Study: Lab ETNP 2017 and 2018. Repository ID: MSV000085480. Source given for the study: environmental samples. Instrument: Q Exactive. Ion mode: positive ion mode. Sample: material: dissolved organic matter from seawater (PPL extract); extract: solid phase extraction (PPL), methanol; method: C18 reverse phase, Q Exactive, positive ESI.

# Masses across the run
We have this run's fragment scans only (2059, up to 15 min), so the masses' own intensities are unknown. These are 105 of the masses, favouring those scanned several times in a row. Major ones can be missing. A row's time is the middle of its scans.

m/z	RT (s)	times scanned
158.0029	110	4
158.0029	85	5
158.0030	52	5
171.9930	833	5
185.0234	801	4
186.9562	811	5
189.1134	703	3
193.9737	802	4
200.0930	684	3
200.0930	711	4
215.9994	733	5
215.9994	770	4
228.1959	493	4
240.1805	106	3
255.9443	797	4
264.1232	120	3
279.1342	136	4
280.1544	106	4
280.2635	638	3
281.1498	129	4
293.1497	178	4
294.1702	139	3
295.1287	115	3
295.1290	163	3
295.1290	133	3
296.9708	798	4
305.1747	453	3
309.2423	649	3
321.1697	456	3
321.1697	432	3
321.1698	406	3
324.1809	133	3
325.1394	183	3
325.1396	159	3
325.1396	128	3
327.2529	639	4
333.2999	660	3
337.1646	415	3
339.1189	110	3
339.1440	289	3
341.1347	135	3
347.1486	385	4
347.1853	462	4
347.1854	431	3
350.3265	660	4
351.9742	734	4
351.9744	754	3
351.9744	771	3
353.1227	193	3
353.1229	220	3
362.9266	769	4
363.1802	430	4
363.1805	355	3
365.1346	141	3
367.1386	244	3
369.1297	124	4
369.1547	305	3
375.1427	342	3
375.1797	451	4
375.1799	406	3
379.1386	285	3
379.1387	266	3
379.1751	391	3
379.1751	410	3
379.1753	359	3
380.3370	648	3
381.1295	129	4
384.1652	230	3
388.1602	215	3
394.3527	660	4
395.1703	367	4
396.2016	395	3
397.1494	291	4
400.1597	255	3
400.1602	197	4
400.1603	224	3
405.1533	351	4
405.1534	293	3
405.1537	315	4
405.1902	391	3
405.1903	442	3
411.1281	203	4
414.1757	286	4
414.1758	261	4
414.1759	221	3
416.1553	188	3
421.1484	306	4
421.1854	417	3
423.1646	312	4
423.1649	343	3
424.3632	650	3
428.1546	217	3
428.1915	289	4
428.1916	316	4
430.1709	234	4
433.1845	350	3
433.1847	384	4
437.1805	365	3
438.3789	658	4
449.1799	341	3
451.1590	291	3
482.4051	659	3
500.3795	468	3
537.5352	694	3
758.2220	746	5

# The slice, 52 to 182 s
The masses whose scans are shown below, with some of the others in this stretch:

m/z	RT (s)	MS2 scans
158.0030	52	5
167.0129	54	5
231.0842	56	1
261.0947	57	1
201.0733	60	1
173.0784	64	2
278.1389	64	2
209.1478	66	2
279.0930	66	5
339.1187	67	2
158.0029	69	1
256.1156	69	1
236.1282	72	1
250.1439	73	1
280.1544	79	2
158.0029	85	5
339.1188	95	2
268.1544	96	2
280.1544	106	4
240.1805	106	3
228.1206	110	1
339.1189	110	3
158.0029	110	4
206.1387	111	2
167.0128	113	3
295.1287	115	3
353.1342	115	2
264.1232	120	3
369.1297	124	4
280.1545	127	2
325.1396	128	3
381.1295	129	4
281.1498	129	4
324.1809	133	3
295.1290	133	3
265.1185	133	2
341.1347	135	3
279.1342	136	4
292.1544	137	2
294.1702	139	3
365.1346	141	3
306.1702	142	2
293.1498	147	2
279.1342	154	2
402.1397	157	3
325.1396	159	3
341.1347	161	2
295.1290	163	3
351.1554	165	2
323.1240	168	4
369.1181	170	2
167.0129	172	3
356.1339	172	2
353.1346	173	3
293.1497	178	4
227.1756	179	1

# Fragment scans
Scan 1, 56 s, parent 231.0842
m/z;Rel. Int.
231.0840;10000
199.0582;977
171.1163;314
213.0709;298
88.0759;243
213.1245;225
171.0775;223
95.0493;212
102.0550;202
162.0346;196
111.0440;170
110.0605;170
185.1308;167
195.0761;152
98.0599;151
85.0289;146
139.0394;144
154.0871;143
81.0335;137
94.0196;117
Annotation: Composition C8H16NaO6+; not identified further. A better scan would help confirm this.

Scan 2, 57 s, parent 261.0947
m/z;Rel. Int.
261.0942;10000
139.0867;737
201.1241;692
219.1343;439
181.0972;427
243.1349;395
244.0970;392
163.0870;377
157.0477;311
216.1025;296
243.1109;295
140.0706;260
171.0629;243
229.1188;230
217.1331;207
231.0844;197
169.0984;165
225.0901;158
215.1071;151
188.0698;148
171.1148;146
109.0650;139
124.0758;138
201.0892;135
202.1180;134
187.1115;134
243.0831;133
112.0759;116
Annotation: Best ion formula, uncertain: C9H18NaO7+. A better scan would help confirm this.

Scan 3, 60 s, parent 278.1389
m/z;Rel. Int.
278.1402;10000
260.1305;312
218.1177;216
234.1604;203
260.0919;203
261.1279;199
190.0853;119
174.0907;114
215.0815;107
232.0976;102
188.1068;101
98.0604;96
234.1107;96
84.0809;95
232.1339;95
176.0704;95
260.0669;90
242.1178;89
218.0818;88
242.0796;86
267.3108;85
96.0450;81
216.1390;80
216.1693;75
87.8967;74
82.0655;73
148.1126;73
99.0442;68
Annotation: Best ion formula, uncertain: C15H20NO4+.

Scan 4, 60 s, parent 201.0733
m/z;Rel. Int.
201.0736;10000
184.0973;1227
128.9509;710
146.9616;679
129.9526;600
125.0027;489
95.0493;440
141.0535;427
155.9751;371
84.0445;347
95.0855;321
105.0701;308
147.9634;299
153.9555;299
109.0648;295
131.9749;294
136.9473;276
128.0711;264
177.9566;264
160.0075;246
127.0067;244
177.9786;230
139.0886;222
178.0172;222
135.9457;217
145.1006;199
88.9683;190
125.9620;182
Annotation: Best ion formula, uncertain: C7H14NaO5+. The call may need more than this one scan.

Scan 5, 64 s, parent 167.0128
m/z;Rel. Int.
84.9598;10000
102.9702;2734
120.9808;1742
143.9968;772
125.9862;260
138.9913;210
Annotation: Reads as inorganic or metal-containing ion.

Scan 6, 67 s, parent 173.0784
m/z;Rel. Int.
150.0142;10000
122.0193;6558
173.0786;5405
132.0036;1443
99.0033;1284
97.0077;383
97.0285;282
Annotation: Best ion formula, uncertain: C6H14NaO4+. A better scan would help confirm this. Some main peaks are unassigned, so the spectrum may be mixed.

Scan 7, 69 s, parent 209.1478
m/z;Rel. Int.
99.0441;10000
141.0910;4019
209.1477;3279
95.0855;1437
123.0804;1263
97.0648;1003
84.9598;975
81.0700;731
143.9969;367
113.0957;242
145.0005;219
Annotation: Not annotated.

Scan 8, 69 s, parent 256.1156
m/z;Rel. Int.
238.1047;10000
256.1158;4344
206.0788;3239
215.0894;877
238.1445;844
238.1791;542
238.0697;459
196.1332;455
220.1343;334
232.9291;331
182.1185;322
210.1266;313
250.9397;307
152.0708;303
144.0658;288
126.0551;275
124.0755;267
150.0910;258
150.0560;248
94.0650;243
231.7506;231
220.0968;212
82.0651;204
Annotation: Best ion formula, uncertain: C10H19NNaO5+.
Peaks: 215.0894 = C8H16NaO5+ (loss of C2H3N); 238.1047 = C10H17NNaO4+ (loss of H2O); 256.1158 = C10H19NNaO5+ precursor

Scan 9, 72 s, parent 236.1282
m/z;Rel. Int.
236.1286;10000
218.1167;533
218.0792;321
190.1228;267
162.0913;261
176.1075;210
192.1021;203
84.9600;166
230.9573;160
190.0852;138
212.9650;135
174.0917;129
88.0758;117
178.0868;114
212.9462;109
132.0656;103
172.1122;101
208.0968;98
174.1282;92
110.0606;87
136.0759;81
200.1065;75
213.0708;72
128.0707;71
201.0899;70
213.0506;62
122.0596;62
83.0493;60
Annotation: Composition C13H18NO3+; not identified further.
Peaks: 83.0493 = C5H7O+ (loss of C8H11NO2); 88.0758 = C4H10NO+ (loss of C9H8O2); 110.0606 = C6H8NO+ (loss of C7H10O2); 122.0596 = C7H8NO+ (loss of C6H10O2); 128.0707 = C6H10NO2+ (loss of C7H8O); 132.0656 = C5H10NO3+ (loss of C8H8); 136.0759 = C8H10NO+ (loss of C5H8O2); 162.0913 = C10H12NO+ (loss of C3H6O2); 172.1122 = C12H14N+ (loss of CH2O2 + H2O); 174.0917 = C11H12NO+ (loss of C2H6O2); 174.1282 = C12H16N+ (loss of CH2O3); 176.1075 = C11H14NO+ (loss of C2H4O2); 178.0868 = C10H12NO2+ (loss of C3H6O); 190.1228 = C12H16NO+ (loss of CH2O2); 192.1021 = C11H14NO2+ (loss of C2H4O); 200.1065 = C13H14NO+ (loss of 2 H2O); 208.0968 = C11H14NO3+ (loss of C2H4); 236.1286 = C13H18NO3+ precursor
Structure candidates for C13H17NO3 [M+H]+, most likely first: Virosine B, O=C1C=C2CC3C(O)CC2(O1)C1CCCCN31 (0.16); O=C1C=C2CC(O)C3CC2(O1)C1CCCCN31 (0.04); O=C1C=C2C(O)CC3CC2(O1)C1CCCCN31 (0.03); none of these (0.77)

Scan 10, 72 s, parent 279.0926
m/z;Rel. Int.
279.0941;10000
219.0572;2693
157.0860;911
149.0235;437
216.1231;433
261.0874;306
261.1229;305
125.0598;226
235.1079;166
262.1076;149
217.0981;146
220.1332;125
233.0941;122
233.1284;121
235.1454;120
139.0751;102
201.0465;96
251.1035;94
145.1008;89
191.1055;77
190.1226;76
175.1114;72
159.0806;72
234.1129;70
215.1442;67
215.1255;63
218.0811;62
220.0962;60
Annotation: Composition C18H16OP+; not identified further.

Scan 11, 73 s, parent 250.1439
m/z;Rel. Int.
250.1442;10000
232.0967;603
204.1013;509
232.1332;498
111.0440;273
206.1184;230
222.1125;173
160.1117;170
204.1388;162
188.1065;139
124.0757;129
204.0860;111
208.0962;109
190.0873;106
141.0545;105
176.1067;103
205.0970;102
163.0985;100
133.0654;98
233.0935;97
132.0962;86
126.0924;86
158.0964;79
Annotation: Composition C14H20NO3+; not identified further.
Peaks: 111.0440 = C6H7O2+ (loss of C8H13NO); 124.0757 = C7H10NO+ (loss of C7H10O2); 126.0924 = C7H12NO+ (loss of C7H8O2); 133.0654 = C9H9O+ (loss of C5H11NO2); 141.0545 = C7H9O3+ (loss of C7H11N); 158.0964 = C11H12N+ (loss of C3H8O3); 160.1117 = C11H14N+ (loss of C3H6O3); 163.0985 = C10H13NO+•; 176.1067 = C11H14NO+ (loss of C3H6O2); 188.1065 = C12H14NO+ (loss of C2H6O2); 190.0873 = C11H12NO2+ (loss of C3H8O); 204.1013 = C12H14NO2+ (loss of C2H6O); 204.1388 = C13H18NO+ (loss of CH2O2); 206.1184 = C12H16NO2+ (loss of C2H4O); 208.0962 = C11H14NO3+ (loss of C3H6); 222.1125 = C12H16NO3+ (loss of C2H4); 232.1332 = C14H18NO2+ (loss of H2O); 250.1442 = C14H20NO3+ precursor

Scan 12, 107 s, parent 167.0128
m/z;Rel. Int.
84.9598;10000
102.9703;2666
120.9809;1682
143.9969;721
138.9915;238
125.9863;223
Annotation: Reads as inorganic or metal-containing ion.

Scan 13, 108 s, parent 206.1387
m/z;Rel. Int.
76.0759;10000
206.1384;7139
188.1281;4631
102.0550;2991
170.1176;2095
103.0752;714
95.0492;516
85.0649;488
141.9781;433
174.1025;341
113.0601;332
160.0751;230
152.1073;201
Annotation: Level 2: Dexpanthenol | C9H19NO4 | [M+H]+ | CC(C)(CO)C(O)C(=O)NCCCO.
Peaks: 76.0759 = C3H10NO+ (loss of C6H10O3); 85.0649 = C5H9O+ (loss of C4H11NO3); 95.0492 = C6H7O+; 102.0550 = C4H8NO2+ (loss of C5H12O2); 103.0752 = C5H11O2+ (loss of C4H9NO2); 113.0601 = C6H9O2+; 152.1073 = C9H14NO+ (loss of 3 H2O); 170.1176 = C9H16NO2+ (loss of 2 H2O); 188.1281 = C9H18NO3+ (loss of H2O); 206.1384 = C9H20NO4+ precursor

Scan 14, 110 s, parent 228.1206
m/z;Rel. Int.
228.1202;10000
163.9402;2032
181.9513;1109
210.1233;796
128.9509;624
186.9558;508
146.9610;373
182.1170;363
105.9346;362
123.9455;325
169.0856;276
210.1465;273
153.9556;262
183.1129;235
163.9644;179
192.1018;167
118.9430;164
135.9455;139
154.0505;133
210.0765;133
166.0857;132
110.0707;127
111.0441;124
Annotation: Comes out with scan 13, and the two masses fit one molecule, C9H19NO4, as [M+H]+ there and [M+Na]+ here. The ion is then C9H19NNaO4+.

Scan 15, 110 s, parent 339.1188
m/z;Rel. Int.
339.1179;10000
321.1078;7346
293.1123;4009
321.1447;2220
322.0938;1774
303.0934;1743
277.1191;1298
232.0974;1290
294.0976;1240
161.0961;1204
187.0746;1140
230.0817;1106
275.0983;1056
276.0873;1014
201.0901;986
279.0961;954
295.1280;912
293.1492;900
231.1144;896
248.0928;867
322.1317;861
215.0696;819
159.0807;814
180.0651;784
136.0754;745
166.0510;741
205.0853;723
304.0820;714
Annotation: Best ion formula, uncertain: C15H19N2O7+.
Peaks: 136.0754 = C8H10NO+; 159.0807 = C11H11O+ (loss of C4H8N2O6); 161.0961 = C11H13O+ (loss of C4H6N2O6); 180.0651 = C9H10NO3+ (loss of C6H9NO4); 187.0746 = C12H11O2+ (loss of C3H8N2O5); 205.0853 = C12H13O3+ (loss of C3H6N2O4); 215.0696 = C13H11O3+ (loss of C2H8N2O4); 230.0817 = C13H12NO3+ (loss of C2H7NO4); 232.0974 = C13H14NO3+ (loss of C2H5NO4); 248.0928 = C13H14NO4+ (loss of C2H5NO3); 276.0873 = C14H14NO5+ (loss of CH5NO2); 277.1191 = C14H17N2O4+ (loss of CH2O3); 294.0976 = C14H16NO6+ (loss of CH3NO); 304.0820 = C15H14NO6+ (loss of H2O + NH3); 321.1078 = C15H17N2O6+ (loss of H2O); 339.1179 = C15H19N2O7+ precursor

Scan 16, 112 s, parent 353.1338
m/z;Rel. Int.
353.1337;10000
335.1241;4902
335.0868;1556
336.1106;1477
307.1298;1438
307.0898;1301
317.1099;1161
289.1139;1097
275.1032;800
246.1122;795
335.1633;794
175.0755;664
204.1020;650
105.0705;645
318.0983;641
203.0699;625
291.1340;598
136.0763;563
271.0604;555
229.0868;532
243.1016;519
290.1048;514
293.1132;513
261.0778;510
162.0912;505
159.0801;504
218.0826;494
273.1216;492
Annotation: Best ion formula, uncertain: C16H21N2O7+. A better scan would help confirm this.
Peaks: 105.0705 = C8H9+; 136.0763 = C8H10NO+; 159.0801 = C11H11O+ (loss of C5H10N2O6); 162.0912 = C10H12NO+ (loss of C6H9NO6); 175.0755 = C11H11O2+ (loss of C5H10N2O5); 203.0699 = C12H11O3+ (loss of C4H10N2O4); 204.1020 = C12H14NO2+ (loss of C4H7NO5); 229.0868 = C14H13O3+ (loss of C2H8N2O4); 243.1016 = C15H15O3+ (loss of CH6N2O4); 246.1122 = C14H16NO3+ (loss of C2H5NO4); 271.0604 = C15H11O5+; 273.1216 = C12H19NO6+•; 275.1032 = C14H15N2O4+ (loss of C2H6O3); 291.1340 = C15H19N2O4+ (loss of CH2O3); 293.1132 = C14H17N2O5+ (loss of C2H4O2); 307.1298 = C15H19N2O5+ (loss of CH2O2); 318.0983 = C16H16NO6+ (loss of H2O + NH3); 335.1241 = C16H19N2O6+ (loss of H2O); 353.1337 = C16H21N2O7+ precursor

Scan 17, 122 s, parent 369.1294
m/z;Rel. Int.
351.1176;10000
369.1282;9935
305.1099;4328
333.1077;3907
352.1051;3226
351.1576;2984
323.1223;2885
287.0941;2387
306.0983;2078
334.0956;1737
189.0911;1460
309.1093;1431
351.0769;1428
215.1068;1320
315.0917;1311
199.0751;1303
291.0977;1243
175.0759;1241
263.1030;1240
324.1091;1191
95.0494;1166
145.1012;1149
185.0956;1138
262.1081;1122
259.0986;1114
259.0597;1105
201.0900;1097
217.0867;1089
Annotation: Likely formula C16H20N2O8 ([M+H]+, ion C16H21N2O8+). A better scan would help confirm this.
Peaks: 95.0494 = C6H7O+; 145.1012 = C11H13+; 175.0759 = C11H11O2+ (loss of C5H10N2O6); 185.0956 = C13H13O+ (loss of C3H8N2O7); 189.0911 = C12H13O2+ (loss of C4H8N2O6); 199.0751 = C13H11O2+ (loss of C3H10N2O6); 215.1068 = C14H15O2+ (loss of C2H6N2O6); 217.0867 = C13H13O3+ (loss of C3H8N2O5); 259.0597 = C14H11O5+; 262.1081 = C14H16NO4+ (loss of C2H5NO4); 263.1030 = C13H15N2O4+ (loss of C3H6O4); 291.0977 = C14H15N2O5+ (loss of C2H6O3); 305.1099 = C12H19NO8+•; 306.0983 = C15H16NO6+ (loss of CH5NO2); 309.1093 = C14H17N2O6+ (loss of C2H4O2); 333.1077 = C16H17N2O6+ (loss of 2 H2O); 369.1282 = C16H21N2O8+ precursor

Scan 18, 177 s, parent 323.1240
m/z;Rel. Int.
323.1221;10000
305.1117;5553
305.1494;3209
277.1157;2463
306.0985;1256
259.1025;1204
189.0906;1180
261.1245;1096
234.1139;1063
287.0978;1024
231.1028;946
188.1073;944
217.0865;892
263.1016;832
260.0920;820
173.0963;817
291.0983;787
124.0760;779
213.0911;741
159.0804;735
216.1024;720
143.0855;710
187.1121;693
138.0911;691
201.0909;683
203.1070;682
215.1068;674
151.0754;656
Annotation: Composition C15H19N2O6+; not identified further.

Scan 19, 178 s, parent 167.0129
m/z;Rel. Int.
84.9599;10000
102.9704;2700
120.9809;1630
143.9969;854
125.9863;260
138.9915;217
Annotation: Reads as inorganic or metal-containing ion.

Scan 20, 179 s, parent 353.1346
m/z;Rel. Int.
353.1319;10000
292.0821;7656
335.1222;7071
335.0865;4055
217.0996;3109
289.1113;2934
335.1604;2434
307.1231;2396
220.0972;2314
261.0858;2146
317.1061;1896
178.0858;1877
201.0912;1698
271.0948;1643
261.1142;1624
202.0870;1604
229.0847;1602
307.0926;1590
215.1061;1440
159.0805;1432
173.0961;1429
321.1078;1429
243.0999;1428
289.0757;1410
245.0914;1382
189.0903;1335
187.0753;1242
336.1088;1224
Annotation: Precursor loses NH3 to 336.1088, CH4O to 321.1078, C2H6O to 307.0926.

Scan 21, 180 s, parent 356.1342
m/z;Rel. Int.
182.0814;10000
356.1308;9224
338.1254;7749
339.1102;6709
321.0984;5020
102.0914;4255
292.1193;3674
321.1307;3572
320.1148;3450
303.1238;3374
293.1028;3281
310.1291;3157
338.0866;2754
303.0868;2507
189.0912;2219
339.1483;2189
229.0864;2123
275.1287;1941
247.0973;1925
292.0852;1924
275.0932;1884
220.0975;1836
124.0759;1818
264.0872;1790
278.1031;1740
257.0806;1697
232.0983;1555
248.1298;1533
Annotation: Precursor loses H2O + NH3 to 321.0984, CH2O2 to 310.1291, CH2O2 + H2O to 292.1193. Fragments with one fitting formula: 124.0759 C7H10NO+, 102.0914 C5H12NO+.

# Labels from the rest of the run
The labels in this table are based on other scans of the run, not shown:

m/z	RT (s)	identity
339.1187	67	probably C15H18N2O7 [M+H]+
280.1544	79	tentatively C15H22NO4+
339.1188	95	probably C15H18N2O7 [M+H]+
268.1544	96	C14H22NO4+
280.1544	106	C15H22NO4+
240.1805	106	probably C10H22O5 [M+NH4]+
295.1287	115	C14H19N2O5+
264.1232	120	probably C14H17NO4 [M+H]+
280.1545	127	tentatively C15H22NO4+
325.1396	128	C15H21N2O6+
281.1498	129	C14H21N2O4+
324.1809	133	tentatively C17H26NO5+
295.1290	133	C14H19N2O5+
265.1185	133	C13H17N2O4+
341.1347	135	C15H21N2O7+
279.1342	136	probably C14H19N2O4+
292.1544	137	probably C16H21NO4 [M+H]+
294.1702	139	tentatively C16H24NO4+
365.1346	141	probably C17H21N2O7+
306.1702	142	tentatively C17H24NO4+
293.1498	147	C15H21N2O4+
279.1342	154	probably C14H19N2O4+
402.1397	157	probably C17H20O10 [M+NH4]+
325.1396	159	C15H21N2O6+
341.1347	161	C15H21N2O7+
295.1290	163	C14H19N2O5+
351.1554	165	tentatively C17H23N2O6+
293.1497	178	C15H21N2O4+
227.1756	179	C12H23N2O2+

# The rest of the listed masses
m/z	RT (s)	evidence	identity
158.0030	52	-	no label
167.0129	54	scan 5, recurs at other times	probably an inorganic or metal-containing ion (perhaps background, or a peak's tail)
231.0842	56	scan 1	probably C8H16NaO6+
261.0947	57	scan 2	tentatively C9H18NaO7+
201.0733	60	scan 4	tentatively C7H14NaO5+
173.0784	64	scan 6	tentatively C6H14NaO4+ (the spectrum may be mixed)
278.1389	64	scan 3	tentatively C15H20NO4+
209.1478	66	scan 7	no label
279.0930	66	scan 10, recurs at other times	probably C18H16OP+ (perhaps background, or a peak's tail)
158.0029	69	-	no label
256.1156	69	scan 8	tentatively C10H19NNaO5+
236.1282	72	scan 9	C13H18NO3+
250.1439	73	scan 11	C14H20NO3+
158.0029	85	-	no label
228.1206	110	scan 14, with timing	probably [M+Na]+ of the molecule that gives 206.1387 (putatively Dexpanthenol)
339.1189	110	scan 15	tentatively C15H19N2O7+
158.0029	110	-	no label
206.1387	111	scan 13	putatively Dexpanthenol, C9H19NO4 [M+H]+
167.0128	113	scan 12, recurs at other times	probably an inorganic or metal-containing ion (perhaps background, or a peak's tail)
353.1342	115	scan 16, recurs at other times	tentatively C16H21N2O7+ (perhaps background, or a peak's tail)
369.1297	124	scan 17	probably C16H20N2O8 [M+H]+
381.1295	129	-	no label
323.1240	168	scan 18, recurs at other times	probably C15H19N2O6+ (perhaps background, or a peak's tail)
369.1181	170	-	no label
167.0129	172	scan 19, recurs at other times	probably an inorganic or metal-containing ion (perhaps background, or a peak's tail)
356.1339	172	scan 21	no label
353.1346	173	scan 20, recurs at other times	no label (perhaps background, or a peak's tail)

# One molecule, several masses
- At 111 s, 2 masses probably come from one molecule, putatively Dexpanthenol (C9H19NO4): 206.1387 [M+H]+ and 228.1206 [M+Na]+.